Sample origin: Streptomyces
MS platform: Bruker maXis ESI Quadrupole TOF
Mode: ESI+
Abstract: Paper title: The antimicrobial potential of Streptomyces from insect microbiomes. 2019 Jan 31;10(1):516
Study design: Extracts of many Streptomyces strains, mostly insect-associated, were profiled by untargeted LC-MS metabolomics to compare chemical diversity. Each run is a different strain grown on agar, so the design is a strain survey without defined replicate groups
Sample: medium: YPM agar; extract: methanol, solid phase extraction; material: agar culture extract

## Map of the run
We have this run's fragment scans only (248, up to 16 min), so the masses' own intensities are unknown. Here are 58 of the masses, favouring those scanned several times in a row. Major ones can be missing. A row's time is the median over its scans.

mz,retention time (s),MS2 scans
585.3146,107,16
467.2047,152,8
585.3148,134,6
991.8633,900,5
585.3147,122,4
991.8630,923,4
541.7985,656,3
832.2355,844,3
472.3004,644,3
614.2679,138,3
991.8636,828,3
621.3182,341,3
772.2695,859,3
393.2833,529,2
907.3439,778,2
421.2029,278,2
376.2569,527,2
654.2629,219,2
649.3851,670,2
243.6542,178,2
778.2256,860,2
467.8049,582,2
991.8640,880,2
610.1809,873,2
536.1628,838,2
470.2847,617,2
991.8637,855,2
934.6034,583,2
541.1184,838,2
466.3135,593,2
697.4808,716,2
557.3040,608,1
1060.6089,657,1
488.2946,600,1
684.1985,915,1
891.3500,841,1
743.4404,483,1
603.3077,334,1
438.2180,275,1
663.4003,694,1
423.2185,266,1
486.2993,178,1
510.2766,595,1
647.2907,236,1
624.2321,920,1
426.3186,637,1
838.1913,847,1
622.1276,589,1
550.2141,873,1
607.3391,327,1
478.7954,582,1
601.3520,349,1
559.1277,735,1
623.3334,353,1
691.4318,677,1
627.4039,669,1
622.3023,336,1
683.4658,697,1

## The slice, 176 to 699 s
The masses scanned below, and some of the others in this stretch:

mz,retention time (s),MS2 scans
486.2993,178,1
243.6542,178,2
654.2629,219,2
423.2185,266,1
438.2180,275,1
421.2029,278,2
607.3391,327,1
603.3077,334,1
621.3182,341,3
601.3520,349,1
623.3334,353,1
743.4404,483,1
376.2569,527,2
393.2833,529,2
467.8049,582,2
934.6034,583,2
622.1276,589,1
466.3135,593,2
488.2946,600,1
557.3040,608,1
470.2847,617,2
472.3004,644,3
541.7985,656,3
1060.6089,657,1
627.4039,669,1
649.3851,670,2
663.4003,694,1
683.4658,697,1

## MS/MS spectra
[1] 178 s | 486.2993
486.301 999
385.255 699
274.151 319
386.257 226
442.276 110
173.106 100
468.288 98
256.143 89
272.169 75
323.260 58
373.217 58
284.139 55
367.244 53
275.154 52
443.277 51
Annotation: Tentative formulas, best first: C24H44N3O5S+ 0.10.

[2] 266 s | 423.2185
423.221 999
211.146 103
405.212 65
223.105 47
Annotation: [M+Na]+ of C18H32N4O6, probably Bisucaberin, O=C1CCC(=O)N(O)CCCCCNC(=O)CCC(=O)N(O)CCCCCN1.
Ranked candidates for C18H32N4O6 [M+Na]+: Bisucaberin, O=C1CCC(=O)N(O)CCCCCNC(=O)CCC(=O)N(O)CCCCCN1, p=0.77; other, p=0.23
Peaks: 423.221 C18H32N4NaO6+ (precursor); 405.212 C18H30N4NaO5+ loss of H2O

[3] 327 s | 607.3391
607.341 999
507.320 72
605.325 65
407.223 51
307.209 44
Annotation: Ion C27H48N6NaO8+, likely [M+Na]+ of C27H48N6O8; structure open.

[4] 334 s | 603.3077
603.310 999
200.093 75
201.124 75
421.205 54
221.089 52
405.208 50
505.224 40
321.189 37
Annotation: Best ion formula, uncertain: C27H44N6NaO8+. This ion alone may not settle the call.

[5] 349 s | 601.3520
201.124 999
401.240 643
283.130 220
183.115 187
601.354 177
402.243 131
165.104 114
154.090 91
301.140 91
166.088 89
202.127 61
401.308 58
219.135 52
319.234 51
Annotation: Level 2: deferrioxamine E | C27H48N6O9 | [M+H]+ | O=C1CCC(=O)N(O)CCCCCNC(=O)CCC(=O)N(O)CCCCCNC(=O)CCC(=O)N(O)CCCCCN1 Stereochemistry is not determined.
Peaks: 601.354 C27H49N6O9+ (precursor); 319.234 C14H31N4O4+; 201.124 C9H17N2O3+; 183.115 C9H15N2O2+; 166.088 C9H12NO2+; 165.104 C9H13N2O+

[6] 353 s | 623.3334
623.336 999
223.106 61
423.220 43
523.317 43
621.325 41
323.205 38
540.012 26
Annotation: Appears at about the same time as scan 5, and together they fit one molecule, C27H48N6O9, as [M+H]+ there and [M+Na]+ here. So this ion is probably C27H48N6NaO9+.

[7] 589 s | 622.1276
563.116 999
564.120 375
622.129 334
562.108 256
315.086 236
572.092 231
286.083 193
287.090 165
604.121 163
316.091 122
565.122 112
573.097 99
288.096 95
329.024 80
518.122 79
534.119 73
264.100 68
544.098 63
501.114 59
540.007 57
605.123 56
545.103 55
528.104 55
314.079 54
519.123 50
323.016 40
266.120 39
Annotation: Mass differences fit H2O to 604.121, C2H4O2 to 562.108.

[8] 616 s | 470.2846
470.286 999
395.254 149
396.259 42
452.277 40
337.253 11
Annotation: Ion C26H41NNaO5+, likely [M+Na]+ of C26H41NO5; structure open.
Ranked candidates for C26H41NO5 [M+Na]+: CC(CCC(=O)NCC(=O)O)C1CCC2C3CCC4CC(=O)CCC4(C)C3CC(O)C12C (in silico), p=0.13; 7-oxo-glycolithocholate, CC(CCC(=O)NCC(=O)O)C1CCC2C3C(=O)CC4CC(O)CCC4(C)C3CCC12C, p=0.03; other, p=0.84
Peaks: 470.286 C26H41NNaO5+ (precursor); 452.277 C26H39NNaO4+ loss of H2O; 395.254 C24H36NaO3+ loss of C2H5NO2

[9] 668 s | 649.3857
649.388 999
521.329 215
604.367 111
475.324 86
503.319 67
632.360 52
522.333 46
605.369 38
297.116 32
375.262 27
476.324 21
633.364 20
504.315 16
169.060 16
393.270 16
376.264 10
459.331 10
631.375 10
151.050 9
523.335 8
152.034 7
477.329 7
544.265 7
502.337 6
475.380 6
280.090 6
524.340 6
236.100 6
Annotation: Ion C30H54N6NaO8+, likely [M+Na]+ of C30H54N6O8; structure open. This ion alone may not settle the call.
Peaks: 649.388 C30H54N6NaO8+ (precursor); 632.360 C30H51N5NaO8+ loss of NH3; 631.375 C30H52N6NaO7+ loss of H2O; 604.367 C29H51N5NaO7+ loss of CH3NO

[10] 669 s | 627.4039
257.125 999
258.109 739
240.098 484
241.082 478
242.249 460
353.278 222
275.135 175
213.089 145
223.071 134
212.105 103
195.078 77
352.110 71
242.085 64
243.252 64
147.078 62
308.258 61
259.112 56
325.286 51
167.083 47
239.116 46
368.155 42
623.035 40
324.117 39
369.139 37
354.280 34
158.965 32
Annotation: Comes out with scan 9, and together they fit one molecule, C30H54N6O8, as [M+Na]+ there and [M+H]+ here. So this ion is probably C30H55N6O8+.
Peaks: 368.155 C15H22N5O6+; 325.286 C19H37N2O2+; 258.109 C10H16N3O5+; 242.249 C15H32NO+; 240.098 C10H14N3O4+; 195.078 C9H11N2O3+; 167.083 C8H11N2O2+; 147.078 C5H11N2O3+

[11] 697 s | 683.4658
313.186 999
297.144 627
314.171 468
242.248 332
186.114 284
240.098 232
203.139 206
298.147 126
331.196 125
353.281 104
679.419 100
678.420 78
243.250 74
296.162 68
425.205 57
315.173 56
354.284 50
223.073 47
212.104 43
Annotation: Best ion formula, uncertain: C34H63N6O8+.
Peaks: 425.205 C19H29N4O7+; 242.248 C15H32NO+; 240.098 C10H14N3O4+; 212.104 C9H14N3O3+; 203.139 C9H19N2O3+; 186.114 C9H16NO3+

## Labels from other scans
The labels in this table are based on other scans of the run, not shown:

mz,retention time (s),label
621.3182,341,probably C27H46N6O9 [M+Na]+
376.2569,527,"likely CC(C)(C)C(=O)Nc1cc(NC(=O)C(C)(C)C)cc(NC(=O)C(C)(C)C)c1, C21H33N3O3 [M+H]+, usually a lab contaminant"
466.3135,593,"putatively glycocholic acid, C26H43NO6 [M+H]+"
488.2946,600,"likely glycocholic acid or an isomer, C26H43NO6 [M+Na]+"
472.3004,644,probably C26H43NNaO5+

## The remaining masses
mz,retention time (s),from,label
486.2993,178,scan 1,no label
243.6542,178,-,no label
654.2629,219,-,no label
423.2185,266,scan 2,"likely Bisucaberin, C18H32N4O6 [M+Na]+"
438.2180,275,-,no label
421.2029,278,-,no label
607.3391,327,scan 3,probably C27H48N6O8 [M+Na]+
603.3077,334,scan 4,tentatively C27H44N6NaO8+
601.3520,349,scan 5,"putatively deferrioxamine E, C27H48N6O9 [M+H]+"
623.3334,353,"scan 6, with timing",probably [M+Na]+ of the molecule that gives 601.3520 (putatively deferrioxamine E)
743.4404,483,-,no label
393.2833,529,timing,"probably [M+NH4]+ of the molecule that gives 376.2569 (C21H33N3O3), usually a lab contaminant"
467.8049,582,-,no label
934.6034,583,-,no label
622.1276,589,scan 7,no label
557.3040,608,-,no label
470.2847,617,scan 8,probably C26H41NO5 [M+Na]+
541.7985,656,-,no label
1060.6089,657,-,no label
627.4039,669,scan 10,probably C30H54N6O8 [M+H]+
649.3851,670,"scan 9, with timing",probably [M+Na]+ of the molecule that gives 627.4039 (C30H54N6O8)
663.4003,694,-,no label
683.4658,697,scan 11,tentatively C34H63N6O8+

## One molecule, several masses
- At 349 s, 2 masses probably come from one molecule, putatively deferrioxamine E (C27H48N6O9): 601.3520 [M+H]+ and 623.3334 [M+Na]+.
- At 527 s, 2 masses probably come from one molecule, likely CC(C)(C)C(=O)Nc1cc(NC(=O)C(C)(C)C)cc(NC(=O)C(C)(C)C)c1 (C21H33N3O3), usually a lab contaminant: 376.2569 [M+H]+ and 393.2833 [M+NH4]+.
- At 669 s, 2 masses probably come from one molecule, C30H54N6O8: 627.4039 [M+H]+ and 649.3851 [M+Na]+.